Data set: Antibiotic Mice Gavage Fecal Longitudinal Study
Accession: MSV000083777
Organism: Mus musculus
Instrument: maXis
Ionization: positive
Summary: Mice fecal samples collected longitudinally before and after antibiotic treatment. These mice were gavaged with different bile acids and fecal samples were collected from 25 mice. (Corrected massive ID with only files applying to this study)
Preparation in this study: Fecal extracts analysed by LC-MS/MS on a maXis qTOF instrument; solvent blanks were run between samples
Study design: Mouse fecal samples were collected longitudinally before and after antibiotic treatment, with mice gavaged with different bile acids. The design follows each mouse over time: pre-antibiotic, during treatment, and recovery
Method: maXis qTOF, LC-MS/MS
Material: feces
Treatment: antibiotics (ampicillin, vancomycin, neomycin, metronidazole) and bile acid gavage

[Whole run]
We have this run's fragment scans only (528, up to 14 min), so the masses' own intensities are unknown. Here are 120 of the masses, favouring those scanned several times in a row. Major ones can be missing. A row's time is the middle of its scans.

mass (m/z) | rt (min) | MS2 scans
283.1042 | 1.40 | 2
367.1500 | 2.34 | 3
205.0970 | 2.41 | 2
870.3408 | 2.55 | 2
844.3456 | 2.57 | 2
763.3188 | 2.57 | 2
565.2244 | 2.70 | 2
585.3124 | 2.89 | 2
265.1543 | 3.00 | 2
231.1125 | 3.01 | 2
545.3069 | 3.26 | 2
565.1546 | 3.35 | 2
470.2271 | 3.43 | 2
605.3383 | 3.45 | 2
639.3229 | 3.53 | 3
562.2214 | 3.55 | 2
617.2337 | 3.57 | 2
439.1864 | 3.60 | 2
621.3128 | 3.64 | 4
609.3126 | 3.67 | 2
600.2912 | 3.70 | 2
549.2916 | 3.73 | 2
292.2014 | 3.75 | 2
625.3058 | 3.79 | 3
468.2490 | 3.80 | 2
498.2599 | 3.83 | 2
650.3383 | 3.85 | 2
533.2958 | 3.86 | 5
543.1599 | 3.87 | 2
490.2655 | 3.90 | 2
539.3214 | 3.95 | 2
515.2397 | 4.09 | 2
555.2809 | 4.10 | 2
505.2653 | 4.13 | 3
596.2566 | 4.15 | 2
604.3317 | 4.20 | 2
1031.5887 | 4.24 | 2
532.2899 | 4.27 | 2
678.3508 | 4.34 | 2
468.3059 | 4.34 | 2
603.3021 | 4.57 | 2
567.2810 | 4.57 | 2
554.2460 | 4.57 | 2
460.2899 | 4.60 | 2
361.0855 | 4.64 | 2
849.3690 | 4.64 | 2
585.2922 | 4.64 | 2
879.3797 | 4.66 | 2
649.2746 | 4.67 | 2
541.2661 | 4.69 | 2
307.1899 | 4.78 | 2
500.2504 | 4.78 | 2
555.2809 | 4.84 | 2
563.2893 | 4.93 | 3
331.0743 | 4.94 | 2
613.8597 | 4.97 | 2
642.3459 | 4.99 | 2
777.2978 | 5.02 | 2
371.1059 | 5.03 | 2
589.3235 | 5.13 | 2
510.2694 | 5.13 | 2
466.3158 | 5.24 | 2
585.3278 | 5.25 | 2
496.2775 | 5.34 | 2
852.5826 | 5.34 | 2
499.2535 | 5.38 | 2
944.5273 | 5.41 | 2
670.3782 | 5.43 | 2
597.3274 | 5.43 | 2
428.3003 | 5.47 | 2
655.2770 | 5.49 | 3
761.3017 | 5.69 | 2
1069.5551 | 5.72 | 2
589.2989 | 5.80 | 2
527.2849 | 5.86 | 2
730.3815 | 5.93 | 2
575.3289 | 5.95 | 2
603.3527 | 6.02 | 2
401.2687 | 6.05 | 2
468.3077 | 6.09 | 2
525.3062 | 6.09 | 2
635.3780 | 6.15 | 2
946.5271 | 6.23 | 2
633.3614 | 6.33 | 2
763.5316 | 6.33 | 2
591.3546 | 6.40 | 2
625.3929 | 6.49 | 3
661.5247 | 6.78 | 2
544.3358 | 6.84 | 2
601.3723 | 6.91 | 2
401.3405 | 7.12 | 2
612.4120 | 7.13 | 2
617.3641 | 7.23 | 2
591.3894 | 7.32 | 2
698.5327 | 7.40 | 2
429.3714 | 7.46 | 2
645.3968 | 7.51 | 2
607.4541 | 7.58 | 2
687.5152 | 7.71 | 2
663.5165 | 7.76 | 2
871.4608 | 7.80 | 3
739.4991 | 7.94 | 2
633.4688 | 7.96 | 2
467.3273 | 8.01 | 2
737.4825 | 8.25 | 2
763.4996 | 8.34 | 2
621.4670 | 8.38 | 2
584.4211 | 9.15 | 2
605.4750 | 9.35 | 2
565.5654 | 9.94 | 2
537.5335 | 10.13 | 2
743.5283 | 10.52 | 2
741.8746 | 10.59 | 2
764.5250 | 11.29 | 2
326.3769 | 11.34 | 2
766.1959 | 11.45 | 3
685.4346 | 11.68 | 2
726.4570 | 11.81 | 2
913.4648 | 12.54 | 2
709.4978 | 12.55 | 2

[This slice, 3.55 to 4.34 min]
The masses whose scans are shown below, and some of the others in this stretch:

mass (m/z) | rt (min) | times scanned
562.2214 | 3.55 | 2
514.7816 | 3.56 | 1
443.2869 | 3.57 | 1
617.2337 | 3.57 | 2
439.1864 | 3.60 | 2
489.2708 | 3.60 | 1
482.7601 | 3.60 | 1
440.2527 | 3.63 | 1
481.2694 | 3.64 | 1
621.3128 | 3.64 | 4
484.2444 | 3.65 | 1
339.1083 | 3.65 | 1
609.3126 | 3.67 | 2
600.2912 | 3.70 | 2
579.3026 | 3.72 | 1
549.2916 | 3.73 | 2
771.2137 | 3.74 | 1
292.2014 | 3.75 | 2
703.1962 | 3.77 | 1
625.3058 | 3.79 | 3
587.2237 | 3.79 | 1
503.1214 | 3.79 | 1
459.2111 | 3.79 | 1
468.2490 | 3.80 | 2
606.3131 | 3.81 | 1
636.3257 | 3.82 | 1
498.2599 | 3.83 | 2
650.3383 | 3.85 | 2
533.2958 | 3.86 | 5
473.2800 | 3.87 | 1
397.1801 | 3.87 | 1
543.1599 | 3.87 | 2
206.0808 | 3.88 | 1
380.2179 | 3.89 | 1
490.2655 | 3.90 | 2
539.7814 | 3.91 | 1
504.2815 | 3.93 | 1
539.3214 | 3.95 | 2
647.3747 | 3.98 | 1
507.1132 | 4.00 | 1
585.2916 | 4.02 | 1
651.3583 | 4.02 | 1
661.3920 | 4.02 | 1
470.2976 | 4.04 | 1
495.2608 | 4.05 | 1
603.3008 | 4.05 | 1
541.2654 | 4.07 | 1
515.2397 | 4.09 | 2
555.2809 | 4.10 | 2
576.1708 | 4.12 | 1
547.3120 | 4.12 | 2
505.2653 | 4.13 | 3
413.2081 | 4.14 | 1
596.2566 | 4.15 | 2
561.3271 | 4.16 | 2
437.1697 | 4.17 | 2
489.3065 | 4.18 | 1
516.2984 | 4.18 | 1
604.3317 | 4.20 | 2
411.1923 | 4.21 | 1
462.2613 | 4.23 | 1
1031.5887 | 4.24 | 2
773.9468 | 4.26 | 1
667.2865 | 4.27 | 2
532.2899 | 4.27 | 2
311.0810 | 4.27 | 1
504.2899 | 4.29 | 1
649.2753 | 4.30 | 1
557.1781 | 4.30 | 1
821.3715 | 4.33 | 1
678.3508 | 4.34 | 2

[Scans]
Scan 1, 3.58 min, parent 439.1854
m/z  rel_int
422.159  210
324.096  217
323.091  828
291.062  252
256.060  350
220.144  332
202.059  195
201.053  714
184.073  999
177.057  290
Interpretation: Mass differences fit NH3 to 422.159.

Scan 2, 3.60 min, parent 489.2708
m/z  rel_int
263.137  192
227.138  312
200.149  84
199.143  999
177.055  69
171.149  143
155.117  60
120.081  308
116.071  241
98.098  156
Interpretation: Best ion formula, uncertain: C25H37N4O6+. Confidence 0.54.
Annotated peaks: 116.071 C5H10NO2+; 120.081 C8H10N+; 155.117 C8H15N2O+; 171.149 C9H19N2O+; 177.055 C10H9O3+; 199.143 C10H19N2O2+; 227.138 C11H19N2O3+

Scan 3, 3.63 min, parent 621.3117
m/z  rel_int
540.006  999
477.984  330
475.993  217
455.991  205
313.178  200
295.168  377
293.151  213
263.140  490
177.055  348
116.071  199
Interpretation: Best ion formula, uncertain: C30H45N4O10+. Another ion of the same compound would help confirm this. Confidence 0.74.
Annotated peaks: 116.071 C5H10NO2+; 177.055 C10H9O3+; 263.140 C14H19N2O3+; 293.151 C15H21N2O4+; 295.168 C20H23O2+

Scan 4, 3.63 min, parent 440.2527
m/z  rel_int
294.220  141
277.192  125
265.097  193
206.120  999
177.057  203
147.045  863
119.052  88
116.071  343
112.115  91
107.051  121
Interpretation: Composition C25H34N3O4+; not identified further. A better scan would help confirm this.

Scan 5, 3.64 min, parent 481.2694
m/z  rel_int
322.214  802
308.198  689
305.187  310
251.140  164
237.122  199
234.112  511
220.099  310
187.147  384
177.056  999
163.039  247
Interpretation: Not annotated.

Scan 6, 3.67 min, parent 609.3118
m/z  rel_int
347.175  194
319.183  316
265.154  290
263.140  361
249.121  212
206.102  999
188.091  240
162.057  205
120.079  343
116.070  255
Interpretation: Likely formula C29H44N4O10 ([M+H]+, ion C29H45N4O10+). A better scan would help confirm this. Confidence 0.85.
Annotated peaks: 116.070 C5H10NO2+; 188.091 C8H14NO4+; 206.102 C8H16NO5+; 263.140 C14H19N2O3+; 265.154 C14H21N2O3+; 347.175 C10H27N4O9+

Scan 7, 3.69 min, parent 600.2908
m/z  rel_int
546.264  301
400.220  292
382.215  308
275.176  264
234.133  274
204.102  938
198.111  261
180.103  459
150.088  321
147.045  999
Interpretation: Likely formula C31H41N3O9 ([M+H]+, ion C31H42N3O9+). Confidence 0.82.
Annotated peaks: 180.103 C10H14NO2+; 198.111 C10H16NO3+; 204.102 C12H14NO2+; 234.133 C10H20NO5+; 275.176 C16H23N2O2+; 382.215 C24H30O4+•

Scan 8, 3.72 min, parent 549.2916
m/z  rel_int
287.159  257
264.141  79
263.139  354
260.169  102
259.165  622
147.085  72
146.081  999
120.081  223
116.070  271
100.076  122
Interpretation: Best ion formula, uncertain: C27H41N4O8+. Confidence 0.63.
Annotated peaks: 100.076 C5H10NO+; 116.070 C5H10NO2+; 120.081 C8H10N+; 146.081 C6H12NO3+; 259.165 C12H23N2O4+; 263.139 C14H19N2O3+; 287.159 C13H23N2O5+

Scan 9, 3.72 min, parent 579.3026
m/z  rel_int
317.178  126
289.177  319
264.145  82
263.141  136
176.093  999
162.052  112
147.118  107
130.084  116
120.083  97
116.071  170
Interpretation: Best ion formula, uncertain: C29H39N8O5+. Confidence 0.53.
Annotated peaks: 116.071 C5H10NO2+; 176.093 C8H10N5+; 264.145 C12H18N5O2+; 289.177 C14H21N6O+

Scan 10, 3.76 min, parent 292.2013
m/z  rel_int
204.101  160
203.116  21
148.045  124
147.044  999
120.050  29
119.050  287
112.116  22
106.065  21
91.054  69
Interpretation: Likely formula C16H25N3O2 ([M+H]+, ion C16H26N3O2+). Confidence 0.94.
Candidates for C16H25N3O2 [M+H]+, with the chance of each: p-Coumaroyl spermidine, NCCCNCCCCNC(=O)C=Cc1ccc(O)cc1 (0.18); NCCCCNCCCNC(=O)C=Cc1ccc(O)cc1 (in silico) (0.16); not listed (0.66)
Annotated peaks: 91.054 C7H7+; 119.050 C8H7O+ (C8H19N3O lost); 147.044 C9H7O2+ (C7H19N3 lost); 204.101 C12H14NO2+ (C4H12N2 lost)

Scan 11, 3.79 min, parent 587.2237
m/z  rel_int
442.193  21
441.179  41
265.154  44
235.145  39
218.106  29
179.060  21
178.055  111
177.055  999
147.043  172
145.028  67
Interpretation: Likely formula C29H34N2O11 ([M+H]+, ion C29H35N2O11+). Confidence 0.93.
Annotated peaks: 145.028 C9H5O2+; 147.043 C9H7O2+; 177.055 C10H9O3+; 265.154 C14H21N2O3+; 441.179 C27H25N2O4+

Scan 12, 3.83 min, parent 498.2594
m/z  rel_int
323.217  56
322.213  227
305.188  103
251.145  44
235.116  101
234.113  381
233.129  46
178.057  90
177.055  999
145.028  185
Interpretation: Level 2: Di-feruloyl-spermidine | C27H35N3O6 | [M+H]+ | COc1cc(C=CC(=O)NCCCCNCCCNC(=O)C=Cc2ccc(O)c(OC)c2)ccc1O.
Annotated peaks: 145.028 C9H5O2+; 177.055 C10H9O3+ feruloyl acylium; 234.113 C13H16NO3+ (piece *CCCNC(=O)C=Cc1ccc(O)c(OC)c1); 322.213 C17H28N3O3+ (C10H8O3 lost)

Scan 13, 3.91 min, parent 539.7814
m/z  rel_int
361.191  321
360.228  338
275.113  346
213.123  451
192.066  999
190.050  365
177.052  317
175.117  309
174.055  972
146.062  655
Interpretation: Unknown.

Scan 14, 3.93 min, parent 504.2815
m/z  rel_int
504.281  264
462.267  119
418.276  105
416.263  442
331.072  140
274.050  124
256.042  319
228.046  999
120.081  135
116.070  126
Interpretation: Best ion formula, uncertain: C25H38N5O6+. This spectrum alone may not be enough to confirm it.

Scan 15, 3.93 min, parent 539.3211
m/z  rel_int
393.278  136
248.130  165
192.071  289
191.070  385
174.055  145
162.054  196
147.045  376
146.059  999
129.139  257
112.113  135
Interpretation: Likely formula C30H42N4O5 ([M+H]+, ion C30H43N4O5+). A better scan would help confirm this. Confidence 0.88.
Candidates for C30H42N4O5 [M+H]+, with the chance of each: COc1ccc(C=CC(=O)N2CCCCNCCCNC(c3ccc(O)cc3)CC(=O)NCCC2)cc1OC (in silico) (0.11); not listed (0.89)
Annotated peaks: 129.139 C7H17N2+; 146.059 C9H8NO+; 162.054 C9H8NO2+; 174.055 C10H8NO2+; 191.070 C11H11O3+; 248.130 C17H16N2+•; 393.278 C27H37O2+ (C3H6N4O3 lost)

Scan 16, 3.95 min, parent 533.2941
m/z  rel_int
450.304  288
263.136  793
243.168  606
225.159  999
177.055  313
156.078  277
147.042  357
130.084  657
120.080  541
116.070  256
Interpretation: Best ion formula, uncertain: C27H41N4O7+. A better scan would help confirm this. Confidence 0.66.
Annotated peaks: 116.070 C5H10NO2+; 120.080 C8H10N+; 147.042 C7H5N3O+•; 177.055 C10H9O3+; 225.159 C12H21N2O2+

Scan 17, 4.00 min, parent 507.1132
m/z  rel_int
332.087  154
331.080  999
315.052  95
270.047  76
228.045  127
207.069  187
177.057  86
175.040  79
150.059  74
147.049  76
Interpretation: Likely formula C23H22O13 ([M+H]+, ion C23H23O13+). Confidence 0.80.
Annotated peaks: 175.040 C10H7O3+; 331.080 C17H15O7+ (C6H8O6 lost); 332.087 C17H16O7+•

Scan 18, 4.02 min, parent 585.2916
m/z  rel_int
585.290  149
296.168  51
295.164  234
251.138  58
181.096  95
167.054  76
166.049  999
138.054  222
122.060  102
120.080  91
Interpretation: Best ion formula, uncertain: C30H41N4O8+. Another ion of the same compound would help confirm this. Confidence 0.59.
Annotated peaks: 120.080 C8H10N+; 122.060 C7H8NO+; 138.054 C7H8NO2+; 166.049 C8H8NO3+; 181.096 C9H13N2O2+; 251.138 C13H19N2O3+; 295.164 C15H23N2O4+; 585.290 C30H41N4O8+ precursor

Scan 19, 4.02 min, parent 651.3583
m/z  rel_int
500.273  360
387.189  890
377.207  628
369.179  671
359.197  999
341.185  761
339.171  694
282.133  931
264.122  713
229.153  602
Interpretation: Likely formula C32H50N4O10 ([M+H]+, ion C32H51N4O10+). Confidence 0.93.
Candidates for C32H50N4O10 [M+H]+, with the chance of each: CC(C)CC(NC(=O)C(Cc1ccccc1)NCC(=O)C(O)C(O)C(O)CO)C(=O)NC(CC(C)C)C(=O)N1CCCC1C(=O)O (in silico) (0.18); not listed (0.82)
Annotated peaks: 229.153 C11H21N2O3+; 264.122 C14H18NO4+; 282.133 C14H20NO5+; 339.171 C20H23N2O3+; 341.185 C20H25N2O3+; 359.197 C20H27N2O4+; 369.179 C21H25N2O4+; 377.207 C20H29N2O5+; 500.273 C27H38N3O6+ (C5H13NO4 lost)

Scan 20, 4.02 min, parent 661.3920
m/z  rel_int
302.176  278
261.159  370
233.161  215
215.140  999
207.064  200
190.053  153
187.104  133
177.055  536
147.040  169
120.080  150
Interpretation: Likely formula C33H52N6O8 ([M+H]+, ion C33H53N6O8+). Confidence 0.88. Likely class: Polypeptides. A better scan would help confirm this.
Candidates for C33H52N6O8 [M+H]+, with the chance of each: CC(C)CC(NC(=O)C(N)Cc1ccccc1)C(=O)NC(C(=O)NC(CO)C(=O)N1CCCC1C(=O)NC(C(=O)O)C(C)C)C(C)C (in silico) (0.07); CCC(C)C(NC(=O)C(N)Cc1ccccc1)C(=O)NC(C(=O)NC(CO)C(=O)N1CCCC1C(=O)NC(C(=O)O)C(C)C)C(C)C (in silico) (0.04); not listed (0.89)
Annotated peaks: 120.080 C8H10N+; 177.055 C10H9O3+; 215.140 C10H19N2O3+; 233.161 C9H21N4O3+; 261.159 C15H21N2O2+; 302.176 C18H24NO3+

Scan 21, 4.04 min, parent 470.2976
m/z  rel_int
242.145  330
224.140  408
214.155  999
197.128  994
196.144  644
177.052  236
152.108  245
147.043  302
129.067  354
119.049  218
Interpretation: Best ion formula, uncertain: C22H40N5O6+. Confidence 0.53.
Candidates for C22H39N5O6 [M+H]+, with the chance of each: Gln-Leu-Leu-Pro, CC(C)CC(NC(=O)C(N)CCC(N)=O)C(=O)NC(CC(C)C)C(=O)N1CCCC1C(=O)O (0.38); not listed (0.62)
Annotated peaks: 119.049 C8H7O+; 147.043 C9H7O2+; 196.144 C10H18N3O+; 197.128 C10H17N2O2+; 214.155 C10H20N3O2+; 242.145 C6H20N5O5+

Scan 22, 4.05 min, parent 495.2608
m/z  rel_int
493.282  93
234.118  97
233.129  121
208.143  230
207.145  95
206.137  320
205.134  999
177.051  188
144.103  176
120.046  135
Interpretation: By mass alone: 144.103 C7H14NO2+.

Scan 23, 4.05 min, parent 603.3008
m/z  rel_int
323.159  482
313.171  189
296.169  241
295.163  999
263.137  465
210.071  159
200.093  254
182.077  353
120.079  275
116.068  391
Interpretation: Best ion formula, uncertain: C30H43N4O9+. Confidence 0.69.
Annotated peaks: 182.077 C4H12N3O5+; 200.093 C12H12N2O+•; 210.071 C5H12N3O6+; 263.137 C14H19N2O3+; 323.159 C16H23N2O5+

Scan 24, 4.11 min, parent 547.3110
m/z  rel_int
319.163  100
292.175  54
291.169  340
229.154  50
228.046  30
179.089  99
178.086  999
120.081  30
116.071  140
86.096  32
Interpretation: Likely formula C28H42N4O7 ([M+H]+, ion C28H43N4O7+). Confidence 0.78.
Annotated peaks: 116.071 C5H10NO2+; 178.086 C10H12NO2+; 229.154 C11H21N2O3+; 291.169 C16H23N2O3+; 292.175 C13H26NO6+; 319.163 C17H23N2O4+

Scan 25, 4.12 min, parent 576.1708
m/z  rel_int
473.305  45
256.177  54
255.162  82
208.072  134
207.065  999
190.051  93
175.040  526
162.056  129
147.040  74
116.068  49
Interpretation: Best ion formula, uncertain: C27H30NO13+. A better scan would help confirm this. Confidence 0.84.
Annotated peaks: 207.065 C11H11O4+; 208.072 C11H12O4+•

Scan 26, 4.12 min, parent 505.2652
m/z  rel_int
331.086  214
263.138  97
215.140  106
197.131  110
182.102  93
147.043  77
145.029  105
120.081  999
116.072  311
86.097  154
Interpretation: Best ion formula, uncertain: C25H37N4O7+. Confidence 0.69.
Annotated peaks: 86.097 C5H12N+; 120.081 C8H10N+; 145.029 C9H5O2+; 182.102 C6H16NO5+; 215.140 C10H19N2O3+; 263.138 C14H19N2O3+

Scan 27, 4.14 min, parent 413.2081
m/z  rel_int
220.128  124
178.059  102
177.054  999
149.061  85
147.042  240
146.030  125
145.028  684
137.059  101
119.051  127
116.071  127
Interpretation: Likely formula C23H28N2O5 ([M+H]+, ion C23H29N2O5+). Confidence 0.81. Likely class: Cinnamic acids and derivatives.
Candidates for C23H28N2O5 [M+H]+, with the chance of each: COc1cc(C=CC(=O)NCCCCNC(=O)CCc2ccc(O)cc2)ccc1O (in silico) (0.15); COc1cc(C=CC(=O)N(CCCCN)C(=O)CCc2ccc(O)cc2)ccc1O (in silico) (0.03); not listed (0.82)
Annotated peaks: 116.071 C5H10NO2+; 137.059 C8H9O2+; 145.028 C9H5O2+; 177.054 C10H9O3+

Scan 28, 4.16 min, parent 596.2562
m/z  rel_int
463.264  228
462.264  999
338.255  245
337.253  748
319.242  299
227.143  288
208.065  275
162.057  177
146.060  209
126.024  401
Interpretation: Tentatively 3-Sulfocholyltaurine, CC(CCC(=O)NCCS(=O)(=O)O)C1CCC2C3C(O)CC4CC(OS(=O)(=O)O)CCC4(C)C3CC(O)C12C or a related isomer (C26H45NO10S2, [M+H]+). Confidence 0.52. Likely class: Steroids and steroid derivatives.
Candidates for C26H45NO10S2 [M+H]+, with the chance of each: 3-Sulfocholyltaurine, CC(CCC(=O)NCCS(=O)(=O)O)C1CCC2C3C(O)CC4CC(OS(=O)(=O)O)CCC4(C)C3CC(O)C12C (0.40); CC(CCC(=O)NCCS(=O)(=O)O)C1CCC2C3C(OS(=O)(=O)O)CC4CC(O)CCC4(C)C3CC(O)C12C (0.13); CC(CCC(=O)NCCS(=O)(=O)O)C1CCC2C3C(OS(=O)(=O)O)C(O)C4CC(O)CCC4(C)C3CCC12C (0.06); not listed (0.41)
Annotated peaks: 146.060 C9H8NO+; 162.057 C6H12NO2S+; 208.065 C7H14NO4S+; 227.143 C16H19O+; 319.242 C24H31+; 337.253 C24H33O+

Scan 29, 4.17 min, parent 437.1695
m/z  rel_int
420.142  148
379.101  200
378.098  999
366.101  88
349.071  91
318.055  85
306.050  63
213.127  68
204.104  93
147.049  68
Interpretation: Best ion formula, uncertain: C24H25N2O6+. This spectrum alone may not be enough to confirm it. Confidence 0.56.
Annotated peaks: 213.127 C15H17O+; 349.071 C20H13O6+ (C4H12N2 lost); 378.098 C21H16NO6+ (C3H9N lost); 420.142 C24H22NO6+ (NH3 lost)

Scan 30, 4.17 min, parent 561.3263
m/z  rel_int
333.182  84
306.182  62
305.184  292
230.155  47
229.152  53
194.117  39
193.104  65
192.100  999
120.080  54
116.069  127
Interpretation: Likely formula C29H44N4O7 ([M+H]+, ion C29H45N4O7+). Confidence 0.90.
Annotated peaks: 120.080 C8H10N+; 230.155 C15H20NO+; 305.184 C17H25N2O3+; 333.182 C18H25N2O4+

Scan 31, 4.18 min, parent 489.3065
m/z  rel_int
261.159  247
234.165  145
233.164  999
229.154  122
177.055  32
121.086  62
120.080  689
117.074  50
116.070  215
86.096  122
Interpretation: Composition C26H41N4O5+; not identified further. Confidence 1.00. Likely class: Polypeptides.
Annotated peaks: 86.096 C5H12N+; 116.070 C5H10NO2+; 120.080 C8H10N+; 229.154 C11H21N2O3+; 233.164 C14H21N2O+; 261.159 C15H21N2O2+

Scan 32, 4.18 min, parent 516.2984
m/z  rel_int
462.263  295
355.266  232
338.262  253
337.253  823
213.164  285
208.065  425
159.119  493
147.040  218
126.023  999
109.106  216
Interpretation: Composition C26H46NO7S+; not identified further.

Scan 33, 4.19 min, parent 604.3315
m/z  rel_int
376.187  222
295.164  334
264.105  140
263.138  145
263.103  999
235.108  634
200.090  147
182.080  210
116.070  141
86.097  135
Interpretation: Likely formula C30H45N5O8 ([M+H]+, ion C30H46N5O8+). Confidence 0.78.
Annotated peaks: 86.097 C5H12N+; 116.070 C5H10NO2+; 200.090 C7H12N4O3+•; 235.108 C12H15N2O3+; 263.103 C13H15N2O4+; 263.138 C14H19N2O3+; 295.164 C15H23N2O4+; 376.187 C19H26N3O5+

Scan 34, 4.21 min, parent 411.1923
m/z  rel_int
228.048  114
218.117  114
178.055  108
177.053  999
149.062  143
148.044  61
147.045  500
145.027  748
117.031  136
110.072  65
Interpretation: Composition C23H27N2O5+; not identified further. A better scan would help confirm this.

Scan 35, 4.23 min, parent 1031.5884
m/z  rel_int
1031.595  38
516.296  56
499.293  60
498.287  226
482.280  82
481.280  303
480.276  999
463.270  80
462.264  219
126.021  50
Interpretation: Composition C52H91N2O14S2+; not identified further. Confidence 1.00. Likely class: Steroids and steroid derivatives.

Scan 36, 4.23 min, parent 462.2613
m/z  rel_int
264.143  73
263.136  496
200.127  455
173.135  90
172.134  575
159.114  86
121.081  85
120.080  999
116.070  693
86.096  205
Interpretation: Best ion formula, uncertain: C24H36N3O6+. Confidence 0.57.
Annotated peaks: 86.096 C5H12N+; 116.070 C5H10NO2+; 120.080 C8H10N+; 172.134 C9H18NO2+; 200.127 C10H18NO3+; 264.143 C11H22NO6+ (C13H14N2 lost)

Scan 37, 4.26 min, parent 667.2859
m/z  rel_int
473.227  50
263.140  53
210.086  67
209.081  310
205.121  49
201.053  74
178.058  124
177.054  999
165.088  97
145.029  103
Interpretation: Best ion formula, uncertain: C35H43N2O11+. Confidence 0.75.
Annotated peaks: 145.029 C9H5O2+; 177.054 C10H9O3+; 205.121 C13H17O2+; 209.081 C11H13O4+; 473.227 C25H33N2O7+ (C10H10O4 lost)

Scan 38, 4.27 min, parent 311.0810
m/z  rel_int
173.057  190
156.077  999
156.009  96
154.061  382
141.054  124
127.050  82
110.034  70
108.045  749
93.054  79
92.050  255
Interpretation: Putatively Sulfadimethoxine (C12H14N4O4S, [M+H]+): COc1cc(NS(=O)(=O)c2ccc(N)cc2)nc(OC)n1.
Annotated peaks: 92.050 C6H6N+ (piece *c1ccc(N)cc1); 108.045 C6H6NO+; 127.050 C5H7N2O2+ (C7H8N2O2S lost); 141.054 C7H9O3+ (C5H6N4OS lost); 154.061 C6H8N3O2+ (piece *Nc1cc(OC)nc(OC)n1); 156.077 C6H10N3O2+ (piece *Nc1cc(OC)nc(OC)n1); 173.057 C9H7N3O+•

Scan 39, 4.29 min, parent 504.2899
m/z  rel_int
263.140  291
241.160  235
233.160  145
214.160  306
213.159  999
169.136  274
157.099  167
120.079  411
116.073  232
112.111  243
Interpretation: Best ion formula, uncertain: C26H39N4O6+. What was isolated is the M+1 isotope of that ion. Confidence 0.53.

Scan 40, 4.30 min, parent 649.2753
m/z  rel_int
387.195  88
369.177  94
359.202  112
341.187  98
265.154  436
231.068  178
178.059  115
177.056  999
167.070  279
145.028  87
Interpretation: Best ion formula, uncertain: C35H41N2O10+. A better scan would help confirm this.

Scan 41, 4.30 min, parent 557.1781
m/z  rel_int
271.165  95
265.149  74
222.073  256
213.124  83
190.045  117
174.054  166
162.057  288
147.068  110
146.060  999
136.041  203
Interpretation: No confident match or formula.

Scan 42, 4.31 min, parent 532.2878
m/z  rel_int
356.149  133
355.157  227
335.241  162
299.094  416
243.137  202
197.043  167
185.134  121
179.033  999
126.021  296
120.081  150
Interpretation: By mass alone: 120.081 C8H10N+.

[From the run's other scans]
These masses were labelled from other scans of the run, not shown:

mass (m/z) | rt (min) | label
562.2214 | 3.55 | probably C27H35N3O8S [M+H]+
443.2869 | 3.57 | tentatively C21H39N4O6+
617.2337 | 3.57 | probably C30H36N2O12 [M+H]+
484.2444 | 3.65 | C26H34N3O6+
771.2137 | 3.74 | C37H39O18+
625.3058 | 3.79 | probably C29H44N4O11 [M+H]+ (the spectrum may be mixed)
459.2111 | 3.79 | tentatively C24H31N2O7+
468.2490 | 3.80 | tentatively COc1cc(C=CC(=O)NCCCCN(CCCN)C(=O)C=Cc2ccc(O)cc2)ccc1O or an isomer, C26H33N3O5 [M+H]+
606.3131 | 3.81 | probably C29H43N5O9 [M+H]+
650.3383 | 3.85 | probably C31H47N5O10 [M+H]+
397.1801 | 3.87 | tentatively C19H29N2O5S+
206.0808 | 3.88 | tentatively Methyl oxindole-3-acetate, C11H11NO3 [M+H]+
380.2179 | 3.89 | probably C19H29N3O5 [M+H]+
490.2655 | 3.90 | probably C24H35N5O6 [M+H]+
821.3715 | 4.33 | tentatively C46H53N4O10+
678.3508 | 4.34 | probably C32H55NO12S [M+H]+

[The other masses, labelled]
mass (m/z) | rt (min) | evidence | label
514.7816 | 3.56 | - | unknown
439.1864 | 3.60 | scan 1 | unknown
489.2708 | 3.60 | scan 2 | tentatively C25H37N4O6+
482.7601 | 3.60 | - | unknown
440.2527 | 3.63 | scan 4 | probably C25H34N3O4+
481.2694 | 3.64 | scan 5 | unknown
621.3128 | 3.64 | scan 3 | tentatively C30H45N4O10+
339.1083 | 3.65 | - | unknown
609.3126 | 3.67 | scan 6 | probably C29H44N4O10 [M+H]+
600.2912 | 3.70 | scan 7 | probably C31H41N3O9 [M+H]+
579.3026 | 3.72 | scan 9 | tentatively C29H39N8O5+
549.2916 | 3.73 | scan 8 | tentatively C27H41N4O8+
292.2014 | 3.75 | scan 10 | probably C16H25N3O2 [M+H]+
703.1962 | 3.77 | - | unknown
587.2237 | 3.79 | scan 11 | probably C29H34N2O11 [M+H]+
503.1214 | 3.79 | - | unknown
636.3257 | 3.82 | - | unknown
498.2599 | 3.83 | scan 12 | putatively Di-feruloyl-spermidine, C27H35N3O6 [M+H]+
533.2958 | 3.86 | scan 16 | tentatively C27H41N4O7+
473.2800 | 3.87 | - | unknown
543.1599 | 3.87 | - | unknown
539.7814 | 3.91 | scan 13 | unknown
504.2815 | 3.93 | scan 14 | tentatively C25H38N5O6+
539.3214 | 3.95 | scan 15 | probably C30H42N4O5 [M+H]+
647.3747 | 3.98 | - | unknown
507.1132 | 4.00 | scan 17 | probably C23H22O13 [M+H]+
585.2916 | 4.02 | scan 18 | tentatively C30H41N4O8+
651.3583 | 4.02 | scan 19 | probably C32H50N4O10 [M+H]+
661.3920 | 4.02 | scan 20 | probably C33H52N6O8 [M+H]+
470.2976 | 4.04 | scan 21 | tentatively C22H40N5O6+
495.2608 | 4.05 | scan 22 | unknown
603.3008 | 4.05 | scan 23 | tentatively C30H43N4O9+
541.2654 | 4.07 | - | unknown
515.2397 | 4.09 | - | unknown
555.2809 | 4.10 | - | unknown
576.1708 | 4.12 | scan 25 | tentatively C27H30NO13+
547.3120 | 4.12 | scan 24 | probably C28H42N4O7 [M+H]+
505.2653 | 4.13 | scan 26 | tentatively C25H37N4O7+
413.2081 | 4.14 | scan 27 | probably C23H28N2O5 [M+H]+
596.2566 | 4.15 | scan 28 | tentatively 3-Sulfocholyltaurine or an isomer, C26H45NO10S2 [M+H]+
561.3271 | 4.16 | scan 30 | probably C29H44N4O7 [M+H]+
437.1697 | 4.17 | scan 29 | tentatively C24H25N2O6+
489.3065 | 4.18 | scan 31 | C26H41N4O5+
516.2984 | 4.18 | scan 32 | probably C26H46NO7S+
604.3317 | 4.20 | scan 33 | probably C30H45N5O8 [M+H]+
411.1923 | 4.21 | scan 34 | probably C23H27N2O5+
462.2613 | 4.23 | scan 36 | tentatively C24H36N3O6+
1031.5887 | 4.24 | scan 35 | C52H91N2O14S2+
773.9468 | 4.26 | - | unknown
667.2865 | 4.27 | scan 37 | tentatively C35H43N2O11+
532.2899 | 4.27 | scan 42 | unknown
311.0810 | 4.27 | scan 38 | putatively Sulfadimethoxine, C12H14N4O4S [M+H]+, often an added standard
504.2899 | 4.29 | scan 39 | perhaps an isotope peak of C26H39N4O6+
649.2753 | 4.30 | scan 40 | tentatively C35H41N2O10+
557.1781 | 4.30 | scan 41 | unknown